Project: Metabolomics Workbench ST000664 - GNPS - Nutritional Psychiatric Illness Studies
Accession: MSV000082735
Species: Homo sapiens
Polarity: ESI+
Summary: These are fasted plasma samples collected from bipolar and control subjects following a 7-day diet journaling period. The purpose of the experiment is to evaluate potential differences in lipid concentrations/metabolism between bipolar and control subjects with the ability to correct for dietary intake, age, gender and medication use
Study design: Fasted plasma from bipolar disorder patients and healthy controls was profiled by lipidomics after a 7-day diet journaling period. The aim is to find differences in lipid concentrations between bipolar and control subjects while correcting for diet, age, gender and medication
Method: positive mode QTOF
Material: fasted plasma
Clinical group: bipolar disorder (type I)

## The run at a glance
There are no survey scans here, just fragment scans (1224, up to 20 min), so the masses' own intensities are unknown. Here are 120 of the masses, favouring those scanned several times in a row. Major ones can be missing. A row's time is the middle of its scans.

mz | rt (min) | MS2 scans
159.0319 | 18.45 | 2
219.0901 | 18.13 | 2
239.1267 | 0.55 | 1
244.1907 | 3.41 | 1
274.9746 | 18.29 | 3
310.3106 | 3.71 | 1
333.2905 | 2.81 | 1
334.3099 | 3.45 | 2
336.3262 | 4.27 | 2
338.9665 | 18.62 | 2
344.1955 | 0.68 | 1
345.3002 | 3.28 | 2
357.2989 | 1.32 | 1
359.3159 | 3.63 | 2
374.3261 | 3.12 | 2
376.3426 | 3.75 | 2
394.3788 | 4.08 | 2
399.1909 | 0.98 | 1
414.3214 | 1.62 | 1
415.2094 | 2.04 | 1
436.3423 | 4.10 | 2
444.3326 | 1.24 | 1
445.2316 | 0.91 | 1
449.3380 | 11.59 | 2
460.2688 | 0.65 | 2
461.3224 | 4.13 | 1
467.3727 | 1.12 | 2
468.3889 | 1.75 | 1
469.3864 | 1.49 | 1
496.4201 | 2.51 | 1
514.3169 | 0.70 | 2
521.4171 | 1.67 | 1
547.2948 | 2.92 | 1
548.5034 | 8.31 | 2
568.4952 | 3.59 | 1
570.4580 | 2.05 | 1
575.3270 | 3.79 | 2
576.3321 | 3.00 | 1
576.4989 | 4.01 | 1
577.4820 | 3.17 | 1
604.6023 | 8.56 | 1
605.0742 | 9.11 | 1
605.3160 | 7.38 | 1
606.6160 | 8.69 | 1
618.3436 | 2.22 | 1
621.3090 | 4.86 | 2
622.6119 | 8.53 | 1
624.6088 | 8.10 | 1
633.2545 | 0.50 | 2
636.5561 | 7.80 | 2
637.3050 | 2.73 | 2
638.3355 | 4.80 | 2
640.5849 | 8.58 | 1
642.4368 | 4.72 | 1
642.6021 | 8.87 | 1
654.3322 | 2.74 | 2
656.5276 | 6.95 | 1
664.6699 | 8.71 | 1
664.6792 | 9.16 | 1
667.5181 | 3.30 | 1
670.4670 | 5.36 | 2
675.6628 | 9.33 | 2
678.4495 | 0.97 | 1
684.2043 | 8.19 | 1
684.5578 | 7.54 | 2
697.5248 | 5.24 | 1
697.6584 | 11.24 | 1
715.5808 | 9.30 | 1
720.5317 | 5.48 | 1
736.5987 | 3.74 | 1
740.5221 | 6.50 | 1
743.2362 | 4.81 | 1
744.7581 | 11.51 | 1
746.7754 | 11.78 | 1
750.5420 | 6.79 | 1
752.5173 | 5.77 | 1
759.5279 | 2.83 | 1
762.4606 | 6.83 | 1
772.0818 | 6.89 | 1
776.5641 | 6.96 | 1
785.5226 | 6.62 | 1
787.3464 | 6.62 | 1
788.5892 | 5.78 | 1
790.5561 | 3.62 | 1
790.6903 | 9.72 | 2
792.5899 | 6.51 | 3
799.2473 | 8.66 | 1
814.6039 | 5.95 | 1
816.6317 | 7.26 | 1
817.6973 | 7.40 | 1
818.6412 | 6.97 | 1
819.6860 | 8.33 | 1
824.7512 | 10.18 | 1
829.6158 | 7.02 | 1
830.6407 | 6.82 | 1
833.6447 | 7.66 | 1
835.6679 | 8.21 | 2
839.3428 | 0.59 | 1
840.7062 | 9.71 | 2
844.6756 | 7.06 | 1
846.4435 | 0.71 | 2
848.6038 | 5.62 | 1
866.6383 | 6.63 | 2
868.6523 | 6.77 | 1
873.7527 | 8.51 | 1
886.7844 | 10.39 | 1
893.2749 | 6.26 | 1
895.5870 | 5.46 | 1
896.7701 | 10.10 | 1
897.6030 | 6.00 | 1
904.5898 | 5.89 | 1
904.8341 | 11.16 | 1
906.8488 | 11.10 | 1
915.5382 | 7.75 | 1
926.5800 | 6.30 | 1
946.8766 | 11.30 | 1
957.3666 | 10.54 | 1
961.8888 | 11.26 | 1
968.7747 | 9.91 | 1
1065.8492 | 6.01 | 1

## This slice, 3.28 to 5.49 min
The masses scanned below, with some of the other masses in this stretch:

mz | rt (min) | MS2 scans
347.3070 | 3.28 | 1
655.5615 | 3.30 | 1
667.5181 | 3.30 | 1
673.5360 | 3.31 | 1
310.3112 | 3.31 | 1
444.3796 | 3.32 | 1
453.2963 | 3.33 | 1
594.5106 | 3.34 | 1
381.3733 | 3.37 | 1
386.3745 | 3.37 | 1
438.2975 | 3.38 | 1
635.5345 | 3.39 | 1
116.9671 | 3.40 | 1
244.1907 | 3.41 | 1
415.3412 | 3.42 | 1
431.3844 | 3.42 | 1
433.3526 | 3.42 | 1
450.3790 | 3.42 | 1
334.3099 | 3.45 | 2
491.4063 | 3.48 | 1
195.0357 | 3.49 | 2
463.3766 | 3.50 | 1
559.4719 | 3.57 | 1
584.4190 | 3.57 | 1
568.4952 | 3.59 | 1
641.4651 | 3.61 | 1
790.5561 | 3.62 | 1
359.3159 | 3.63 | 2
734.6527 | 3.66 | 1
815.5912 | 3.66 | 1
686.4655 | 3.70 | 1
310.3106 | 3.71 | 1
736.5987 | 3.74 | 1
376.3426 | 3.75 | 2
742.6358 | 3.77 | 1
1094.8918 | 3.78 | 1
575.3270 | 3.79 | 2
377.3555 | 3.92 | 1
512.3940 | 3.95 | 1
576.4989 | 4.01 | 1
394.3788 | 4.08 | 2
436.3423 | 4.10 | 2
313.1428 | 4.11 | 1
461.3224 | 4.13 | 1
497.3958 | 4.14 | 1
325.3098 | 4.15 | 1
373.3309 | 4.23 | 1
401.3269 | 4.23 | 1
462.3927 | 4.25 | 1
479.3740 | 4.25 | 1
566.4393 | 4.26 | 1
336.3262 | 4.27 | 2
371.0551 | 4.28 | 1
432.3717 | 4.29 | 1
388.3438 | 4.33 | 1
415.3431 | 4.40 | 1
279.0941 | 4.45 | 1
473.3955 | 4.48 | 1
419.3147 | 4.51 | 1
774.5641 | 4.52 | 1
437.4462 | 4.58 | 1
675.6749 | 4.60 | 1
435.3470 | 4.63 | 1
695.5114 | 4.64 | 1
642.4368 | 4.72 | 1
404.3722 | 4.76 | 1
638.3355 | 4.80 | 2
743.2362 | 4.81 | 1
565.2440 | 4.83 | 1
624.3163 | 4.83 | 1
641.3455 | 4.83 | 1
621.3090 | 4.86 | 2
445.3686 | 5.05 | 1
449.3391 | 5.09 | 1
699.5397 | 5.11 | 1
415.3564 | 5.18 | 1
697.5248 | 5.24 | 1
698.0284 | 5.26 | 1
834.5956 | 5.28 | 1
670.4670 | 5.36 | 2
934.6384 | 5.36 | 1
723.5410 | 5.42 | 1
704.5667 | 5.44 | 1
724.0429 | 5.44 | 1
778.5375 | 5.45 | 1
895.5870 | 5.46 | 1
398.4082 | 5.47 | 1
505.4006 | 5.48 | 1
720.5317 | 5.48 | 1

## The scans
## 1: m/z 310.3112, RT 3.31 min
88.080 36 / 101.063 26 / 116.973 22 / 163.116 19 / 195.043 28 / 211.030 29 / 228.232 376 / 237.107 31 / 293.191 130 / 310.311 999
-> Tentatively N-cyclohexyltetradecanamide, CCCCCCCCCCCCCC(=O)NC1CCCCC1 or a related isomer (C20H39NO, [M+H]+). This scan alone may not settle the call.
Peaks:
  228.232 C14H30NO+ loss of C6H10
  310.311 precursor

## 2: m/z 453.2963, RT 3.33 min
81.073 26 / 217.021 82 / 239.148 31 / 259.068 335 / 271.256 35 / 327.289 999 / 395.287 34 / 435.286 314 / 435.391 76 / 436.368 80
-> Ion C22H46O7P+, likely [M+H]+ of C22H45O7P; structure open.
Chance of each structure for C22H45O7P [M+H]+:
  CCCCCCCCCCCCCCCCC(=O)OCC(O)COP(=O)(OC)OC (in silico) 16%
  not listed 84%
Peaks:
  327.289 C20H39O3+ loss of C2H7O4P
  435.286 C22H44O6P+ loss of H2O

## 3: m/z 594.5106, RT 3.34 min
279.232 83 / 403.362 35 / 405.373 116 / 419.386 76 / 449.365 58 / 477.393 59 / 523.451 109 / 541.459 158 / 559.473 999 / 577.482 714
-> Ion C36H68NO5+, likely [M+NH4]+ of C36H64O5; structure open.
Peaks:
  279.232 C18H31O2+
  405.373 C27H49O2+ loss of C9H19NO3
  449.365 C28H49O4+ loss of C8H19NO
  477.393 C30H53O4+ loss of C6H15NO
  523.451 C36H59O2+
  559.473 C36H63O4+ loss of H2O + NH3
  577.482 C36H65O5+ loss of NH3

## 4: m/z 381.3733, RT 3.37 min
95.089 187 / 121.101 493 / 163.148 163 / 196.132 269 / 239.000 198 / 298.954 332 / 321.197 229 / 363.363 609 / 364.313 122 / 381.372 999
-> Tentative composition C25H49O2+.

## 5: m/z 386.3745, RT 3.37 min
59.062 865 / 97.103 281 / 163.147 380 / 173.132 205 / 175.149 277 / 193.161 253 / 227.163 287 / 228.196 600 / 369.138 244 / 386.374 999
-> Not annotated.

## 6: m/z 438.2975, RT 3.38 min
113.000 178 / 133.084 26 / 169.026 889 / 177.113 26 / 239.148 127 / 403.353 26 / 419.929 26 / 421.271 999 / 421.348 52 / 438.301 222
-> Tentative formulas, best first: C21H45NO6P+, score 0.84. Assuming C21H45NO6P+: assigned product ions: 421.271 C21H42O6P+, 169.026 C4H10O5P+, 113.000 CH6O4P+. Losses from the precursor: NH3 to 421.271.

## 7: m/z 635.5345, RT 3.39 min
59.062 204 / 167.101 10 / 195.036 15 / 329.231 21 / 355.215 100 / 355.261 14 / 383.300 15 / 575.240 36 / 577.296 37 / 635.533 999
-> Tentative composition C38H71N2O5+. This ion alone may not settle the call.

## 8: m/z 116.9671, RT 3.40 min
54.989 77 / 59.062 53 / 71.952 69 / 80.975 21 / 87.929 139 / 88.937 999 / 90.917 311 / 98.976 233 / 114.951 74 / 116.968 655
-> Likely inorganic or metal-containing ion.

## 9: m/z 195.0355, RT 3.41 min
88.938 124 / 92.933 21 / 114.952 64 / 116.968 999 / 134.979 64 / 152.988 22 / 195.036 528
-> Likely inorganic or metal-containing ion.

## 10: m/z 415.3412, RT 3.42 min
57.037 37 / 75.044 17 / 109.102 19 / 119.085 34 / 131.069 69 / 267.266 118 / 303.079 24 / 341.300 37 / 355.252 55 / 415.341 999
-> Tentative composition C24H47O5+. This scan alone may not settle the call.

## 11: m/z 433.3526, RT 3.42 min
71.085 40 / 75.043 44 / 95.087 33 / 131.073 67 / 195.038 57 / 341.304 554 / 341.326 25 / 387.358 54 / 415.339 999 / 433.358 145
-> Composition C24H49O6+; not identified further. This ion alone may not settle the call.

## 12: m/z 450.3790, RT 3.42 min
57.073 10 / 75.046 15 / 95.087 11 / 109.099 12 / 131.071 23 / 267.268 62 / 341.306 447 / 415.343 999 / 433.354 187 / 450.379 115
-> Tentatively 3-(2,3-Dihydroxypropoxy)-2-hydroxypropyl stearate, CCCCCCCCCCCCCCCCCC(=O)OCC(O)COCC(O)CO or a related isomer (C24H48O6, [M+NH4]+). Class: Glycerolipids.
Peaks:
  341.306 C21H41O3+
  415.343 C24H47O5+ loss of H2O + NH3
  433.354 C24H49O6+ loss of NH3
  450.379 precursor

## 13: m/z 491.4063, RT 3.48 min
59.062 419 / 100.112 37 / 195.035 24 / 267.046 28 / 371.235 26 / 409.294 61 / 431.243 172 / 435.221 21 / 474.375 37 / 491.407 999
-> Composition C26H55N2O6+; not identified further. This ion alone may not settle the call.

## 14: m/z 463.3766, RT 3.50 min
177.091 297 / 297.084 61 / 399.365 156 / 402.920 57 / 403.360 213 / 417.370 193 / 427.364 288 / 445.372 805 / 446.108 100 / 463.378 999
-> Tentative composition C29H51O4+. This scan alone may not settle the call.

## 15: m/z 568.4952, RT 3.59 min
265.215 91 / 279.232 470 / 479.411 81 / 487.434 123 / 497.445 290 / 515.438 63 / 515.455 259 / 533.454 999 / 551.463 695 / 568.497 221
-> Tentative composition C34H66NO5+.

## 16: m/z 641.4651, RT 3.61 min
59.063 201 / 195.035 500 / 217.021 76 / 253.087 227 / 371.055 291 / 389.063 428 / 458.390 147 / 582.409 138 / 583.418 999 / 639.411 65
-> Tentative composition C33H67N2NaO6P+. This ion alone may not settle the call.

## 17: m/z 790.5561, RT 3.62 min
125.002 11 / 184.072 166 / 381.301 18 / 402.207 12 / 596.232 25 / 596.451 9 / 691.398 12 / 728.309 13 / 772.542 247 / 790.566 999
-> Tentative composition C42H81NO10P+.

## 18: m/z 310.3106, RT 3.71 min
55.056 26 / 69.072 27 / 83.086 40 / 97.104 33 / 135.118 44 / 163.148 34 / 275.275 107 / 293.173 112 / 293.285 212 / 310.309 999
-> Composition C20H40NO+; not identified further.
Peaks:
  83.086 C6H11+
  163.148 C12H19+
  275.275 C20H35+ loss of H2O + NH3
  293.285 C20H37O+ loss of NH3
  310.309 precursor

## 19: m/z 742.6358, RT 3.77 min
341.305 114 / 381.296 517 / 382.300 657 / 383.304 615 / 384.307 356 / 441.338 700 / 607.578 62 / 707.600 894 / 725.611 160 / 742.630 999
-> Level 4: C47H84NO5+.
Peaks:
  341.305 C21H41O3+
  441.338 C29H45O3+
  707.600 C47H79O4+ loss of H2O + NH3
  725.611 C47H81O5+ loss of NH3
  742.630 precursor

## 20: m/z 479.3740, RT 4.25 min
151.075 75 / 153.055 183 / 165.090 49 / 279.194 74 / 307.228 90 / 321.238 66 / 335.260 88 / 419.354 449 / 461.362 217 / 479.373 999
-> Ion C29H51O5+, likely [M+H]+ of C29H50O5; structure open.
Peaks:
  151.075 C9H11O2+
  153.055 C8H9O3+
  165.090 C10H13O2+
  307.228 C19H31O3+ loss of C10H20O2
  335.260 C21H35O3+ loss of C8H16O2
  419.354 C27H47O3+ loss of C2H4O2
  461.362 C29H49O4+ loss of H2O
  479.373 precursor

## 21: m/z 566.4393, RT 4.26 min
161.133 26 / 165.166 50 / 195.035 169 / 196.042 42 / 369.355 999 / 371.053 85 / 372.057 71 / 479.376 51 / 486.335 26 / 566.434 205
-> Tentatively cholesteryl galactoside, CC(C)CCCC(C)C1CCC2C3CC=C4CC(OC5OC(CO)C(O)C(O)C5O)CCC4(C)C3CCC12C or a related isomer (C33H56O6, [M+NH4]+). Class: Steroids and steroid derivatives. This scan alone may not settle the call.
Peaks:
  369.355 C27H45+ loss of C6H15NO6
  479.376 C29H51O5+ loss of C4H9NO

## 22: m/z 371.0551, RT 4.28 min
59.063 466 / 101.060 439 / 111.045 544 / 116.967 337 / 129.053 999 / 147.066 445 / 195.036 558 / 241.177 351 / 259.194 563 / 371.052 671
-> Fragments with one fitting formula: 101.060 C5H9O2+.

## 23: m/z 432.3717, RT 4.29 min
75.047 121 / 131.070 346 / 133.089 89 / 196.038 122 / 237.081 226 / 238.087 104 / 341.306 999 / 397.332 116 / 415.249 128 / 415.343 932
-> Tentative composition C24H50NO5+.
Peaks:
  341.306 C21H41O3+ loss of C3H9NO2
  397.332 C24H45O4+ loss of H2O + NH3
  415.343 C24H47O5+ loss of NH3

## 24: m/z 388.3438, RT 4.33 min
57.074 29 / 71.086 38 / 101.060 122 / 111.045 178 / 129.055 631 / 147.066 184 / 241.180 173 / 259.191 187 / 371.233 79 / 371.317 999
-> Likely Di(2-ethylhexyl) adipate, CCCCC(CC)COC(=O)CCCCC(=O)OCC(CC)CCCC (C22H42O4, [M+NH4]+). Class: Fatty Acyls.
Chance of each structure for C22H42O4 [M+NH4]+:
  Di(2-ethylhexyl) adipate, CCCCC(CC)COC(=O)CCCCC(=O)OCC(CC)CCCC 85%
  Dioctyl adipate, CCCCCCCCOC(=O)CCCCC(=O)OCCCCCCCC 7%
  not listed 8%
Peaks:
  101.060 C5H9O2+
  111.045 C6H7O2+
  129.055 C6H9O3+
  147.066 C6H11O4+
  259.191 C14H27O4+ loss of C8H19N
  371.317 C22H43O4+ loss of NH3

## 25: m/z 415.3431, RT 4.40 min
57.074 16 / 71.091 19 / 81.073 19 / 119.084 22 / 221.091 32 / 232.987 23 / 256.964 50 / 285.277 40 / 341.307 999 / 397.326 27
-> Tentative formulas, best first: C24H47O5+, score 0.30.

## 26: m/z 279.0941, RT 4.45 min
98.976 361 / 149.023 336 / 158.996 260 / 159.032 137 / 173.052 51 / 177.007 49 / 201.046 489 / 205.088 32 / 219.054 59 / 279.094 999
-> [M+H]+ of C18H15OP: Triphenylphosphine oxide, O=P(c1ccccc1)(c1ccccc1)c1ccccc1, or an isomer much like it.

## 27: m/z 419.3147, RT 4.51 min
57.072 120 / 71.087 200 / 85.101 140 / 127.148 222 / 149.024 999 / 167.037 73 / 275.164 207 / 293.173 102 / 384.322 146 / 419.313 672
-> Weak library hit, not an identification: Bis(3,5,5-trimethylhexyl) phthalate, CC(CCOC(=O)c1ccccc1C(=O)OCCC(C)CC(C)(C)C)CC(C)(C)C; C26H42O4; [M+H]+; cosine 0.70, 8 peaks. Tentative formulas, best first: C26H43O4+, score 0.40. Fragments with one fitting formula: 127.148 C9H19+, 85.101 C6H13+.

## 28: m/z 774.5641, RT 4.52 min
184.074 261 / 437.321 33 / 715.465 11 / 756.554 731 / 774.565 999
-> Likely the lipid PC 34:2;O (C42H80NO9P, [M+H]+).
Peaks:
  184.074 C5H15NO4P+
  437.321 C26H46O3P+
  756.554 C42H79NO8P+ loss of H2O
  774.565 precursor

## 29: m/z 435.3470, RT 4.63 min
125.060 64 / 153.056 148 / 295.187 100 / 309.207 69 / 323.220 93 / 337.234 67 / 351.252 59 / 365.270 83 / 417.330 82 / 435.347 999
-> Tentative composition C27H47O4+. This scan alone may not settle the call.

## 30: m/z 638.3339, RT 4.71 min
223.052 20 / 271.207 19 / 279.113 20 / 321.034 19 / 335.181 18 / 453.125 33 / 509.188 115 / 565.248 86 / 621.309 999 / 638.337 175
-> Tentative composition C33H54NO7P2+.
Chance of each structure for C33H50O7P2 [M+NH4]+:
  CC(C)(C)c1ccc(OP2OCC3(CO2)COP(=O)(Oc2ccc(C(C)(C)C)cc2C(C)(C)C)OC3)c(C(C)(C)C)c1 39%
  not listed 61%
Peaks:
  509.188 C25H35O7P2+ loss of C8H19N
  565.248 C29H43O7P2+ loss of C4H11N
  621.309 C33H51O7P2+ loss of NH3
  638.337 precursor

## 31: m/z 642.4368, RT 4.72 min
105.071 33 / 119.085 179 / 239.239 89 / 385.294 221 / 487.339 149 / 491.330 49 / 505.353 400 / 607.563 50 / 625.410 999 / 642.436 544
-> Losses from the precursor: NH3 to 625.410. Fragments with one fitting formula: 119.085 C9H11+.

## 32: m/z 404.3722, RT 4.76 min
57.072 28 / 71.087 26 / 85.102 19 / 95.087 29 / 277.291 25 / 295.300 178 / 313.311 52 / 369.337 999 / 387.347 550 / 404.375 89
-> A weak lead: MG 20:0, C23H46O4, [M+NH4]+.
Peaks:
  295.300 C20H39O+
  313.311 C20H41O2+ loss of C3H9NO2
  369.337 C23H45O3+ loss of H2O + NH3
  387.347 C23H47O4+ loss of NH3
  404.375 precursor

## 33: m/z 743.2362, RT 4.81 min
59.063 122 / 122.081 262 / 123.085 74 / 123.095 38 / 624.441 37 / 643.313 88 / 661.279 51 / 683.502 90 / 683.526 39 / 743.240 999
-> Fragments with one fitting formula: 122.081 C4H12NO3+.

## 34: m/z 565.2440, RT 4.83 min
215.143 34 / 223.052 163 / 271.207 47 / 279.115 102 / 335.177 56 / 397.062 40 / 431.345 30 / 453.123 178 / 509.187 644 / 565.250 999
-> Tentative composition C29H43O7P2+.
Peaks:
  215.143 C15H19O+
  223.052 C11H12O3P+
  271.207 C19H27O+
  279.115 C15H20O3P+
  397.062 C17H19O7P2+ loss of C12H24
  453.123 C21H27O7P2+ loss of C8H16
  509.187 C25H35O7P2+ loss of C4H8
  565.250 precursor

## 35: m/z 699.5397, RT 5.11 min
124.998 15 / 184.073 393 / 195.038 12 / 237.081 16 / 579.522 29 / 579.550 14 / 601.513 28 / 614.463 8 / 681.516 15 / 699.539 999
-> sphingomyelin; SM 34:3;O2; C39H75N2O6P; [M+H]+. Sum composition; the individual chains are not resolved.
Peaks:
  184.073 C5H15NO4P+
  579.522 C32H72N2O4P+ loss of C7H4O2
  699.539 precursor

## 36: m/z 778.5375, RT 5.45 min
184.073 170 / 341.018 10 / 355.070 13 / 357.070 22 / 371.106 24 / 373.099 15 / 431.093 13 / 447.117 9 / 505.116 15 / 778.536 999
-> Level 3: PC 36:6 | C44H76NO8P | [M+H]+.
Peaks:
  184.073 C5H15NO4P+
  778.536 precursor

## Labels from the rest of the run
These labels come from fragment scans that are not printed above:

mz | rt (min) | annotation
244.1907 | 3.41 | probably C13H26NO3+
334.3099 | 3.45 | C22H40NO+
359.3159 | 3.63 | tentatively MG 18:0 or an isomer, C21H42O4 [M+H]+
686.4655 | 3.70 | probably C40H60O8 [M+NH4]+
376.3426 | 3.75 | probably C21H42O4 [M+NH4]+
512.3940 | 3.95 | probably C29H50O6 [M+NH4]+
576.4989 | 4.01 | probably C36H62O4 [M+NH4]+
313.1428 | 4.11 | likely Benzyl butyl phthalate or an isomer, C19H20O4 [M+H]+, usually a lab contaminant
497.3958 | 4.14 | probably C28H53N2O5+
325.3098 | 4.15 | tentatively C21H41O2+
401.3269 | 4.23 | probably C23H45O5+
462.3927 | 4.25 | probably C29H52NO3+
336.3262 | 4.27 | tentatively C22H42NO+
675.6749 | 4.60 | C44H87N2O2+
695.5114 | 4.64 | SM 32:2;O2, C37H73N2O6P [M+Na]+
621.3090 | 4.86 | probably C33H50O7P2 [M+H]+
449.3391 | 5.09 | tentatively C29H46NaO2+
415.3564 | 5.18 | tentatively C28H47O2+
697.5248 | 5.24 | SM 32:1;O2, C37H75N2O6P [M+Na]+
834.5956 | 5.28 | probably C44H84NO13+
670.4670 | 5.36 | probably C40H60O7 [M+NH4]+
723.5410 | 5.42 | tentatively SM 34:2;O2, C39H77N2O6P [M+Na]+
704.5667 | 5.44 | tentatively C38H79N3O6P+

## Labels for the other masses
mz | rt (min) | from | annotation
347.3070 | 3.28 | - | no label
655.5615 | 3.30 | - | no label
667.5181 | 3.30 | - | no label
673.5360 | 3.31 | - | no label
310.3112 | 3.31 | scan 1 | tentatively N-cyclohexyltetradecanamide or an isomer, C20H39NO [M+H]+, usually a lab contaminant
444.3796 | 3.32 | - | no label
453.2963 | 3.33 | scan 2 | probably C22H45O7P [M+H]+
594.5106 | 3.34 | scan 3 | probably C36H64O5 [M+NH4]+
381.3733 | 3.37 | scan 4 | tentatively C25H49O2+
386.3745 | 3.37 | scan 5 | no label
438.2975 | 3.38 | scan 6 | no label
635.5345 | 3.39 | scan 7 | tentatively C38H71N2O5+
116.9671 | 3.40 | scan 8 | probably an inorganic or metal-containing ion
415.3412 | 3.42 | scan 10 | tentatively C24H47O5+
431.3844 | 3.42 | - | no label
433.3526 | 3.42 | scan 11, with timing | probably [M+H]+ of the molecule that gives 450.3790 (C24H48O6), usually a lab contaminant
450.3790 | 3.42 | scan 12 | tentatively 3-(2,3-Dihydroxypropoxy)-2-hydroxypropyl stearate or an isomer, C24H48O6 [M+NH4]+, usually a lab contaminant
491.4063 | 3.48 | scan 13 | probably C26H55N2O6+
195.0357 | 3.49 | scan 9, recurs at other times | probably an inorganic or metal-containing ion (perhaps background, or a peak's tail)
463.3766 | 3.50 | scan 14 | tentatively C29H51O4+
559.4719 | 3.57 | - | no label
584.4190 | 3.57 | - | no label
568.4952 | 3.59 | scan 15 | tentatively C34H66NO5+
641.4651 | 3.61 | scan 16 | tentatively C33H67N2NaO6P+
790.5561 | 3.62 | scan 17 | tentatively C42H81NO10P+
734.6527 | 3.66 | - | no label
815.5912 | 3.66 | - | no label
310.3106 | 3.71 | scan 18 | C20H40NO+
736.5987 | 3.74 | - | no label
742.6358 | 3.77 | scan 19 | C47H84NO5+
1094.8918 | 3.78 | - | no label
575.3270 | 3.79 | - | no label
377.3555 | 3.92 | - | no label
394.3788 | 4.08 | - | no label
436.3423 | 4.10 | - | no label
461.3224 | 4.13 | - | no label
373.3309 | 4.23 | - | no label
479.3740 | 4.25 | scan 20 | probably C29H50O5 [M+H]+
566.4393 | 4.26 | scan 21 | tentatively cholesteryl galactoside or an isomer, C33H56O6 [M+NH4]+
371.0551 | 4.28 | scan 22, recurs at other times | no label (perhaps background, or a peak's tail)
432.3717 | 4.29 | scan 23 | tentatively C24H50NO5+
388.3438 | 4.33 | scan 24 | likely Di(2-ethylhexyl) adipate, C22H42O4 [M+NH4]+, usually a lab contaminant
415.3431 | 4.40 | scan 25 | no label
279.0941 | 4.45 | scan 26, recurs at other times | likely Triphenylphosphine oxide or an isomer, C18H15OP [M+H]+, usually a lab contaminant (perhaps background, or a peak's tail)
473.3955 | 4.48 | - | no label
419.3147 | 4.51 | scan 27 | no label
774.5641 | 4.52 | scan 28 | likely PC 34:2;O, C42H80NO9P [M+H]+
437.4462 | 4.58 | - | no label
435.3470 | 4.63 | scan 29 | tentatively C27H47O4+
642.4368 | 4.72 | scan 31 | no label
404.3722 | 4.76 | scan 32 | tentatively MG 20:0, C23H46O4 [M+NH4]+
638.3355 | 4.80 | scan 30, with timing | probably [M+NH4]+ of the molecule that gives 621.3090 (C33H50O7P2)
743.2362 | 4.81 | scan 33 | no label
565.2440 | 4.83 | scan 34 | tentatively C29H43O7P2+
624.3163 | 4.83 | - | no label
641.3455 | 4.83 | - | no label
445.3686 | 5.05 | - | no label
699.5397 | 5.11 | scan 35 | SM 34:3;O2, C39H75N2O6P [M+H]+
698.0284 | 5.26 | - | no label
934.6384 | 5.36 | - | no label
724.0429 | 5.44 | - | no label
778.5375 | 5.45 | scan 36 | PC 36:6, C44H76NO8P [M+H]+
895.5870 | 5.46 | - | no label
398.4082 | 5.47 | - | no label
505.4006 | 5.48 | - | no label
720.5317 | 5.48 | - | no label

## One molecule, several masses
- At 3.42 min, 2 masses probably come from one molecule, tentatively 3-(2,3-Dihydroxypropoxy)-2-hydroxypropyl stearate or an isomer (C24H48O6), usually a lab contaminant: 450.3790 [M+NH4]+ and 433.3526 [M+H]+.
- At 4.86 min, 2 masses probably come from one molecule, C33H50O7P2: 621.3090 [M+H]+ and 638.3355 [M+NH4]+.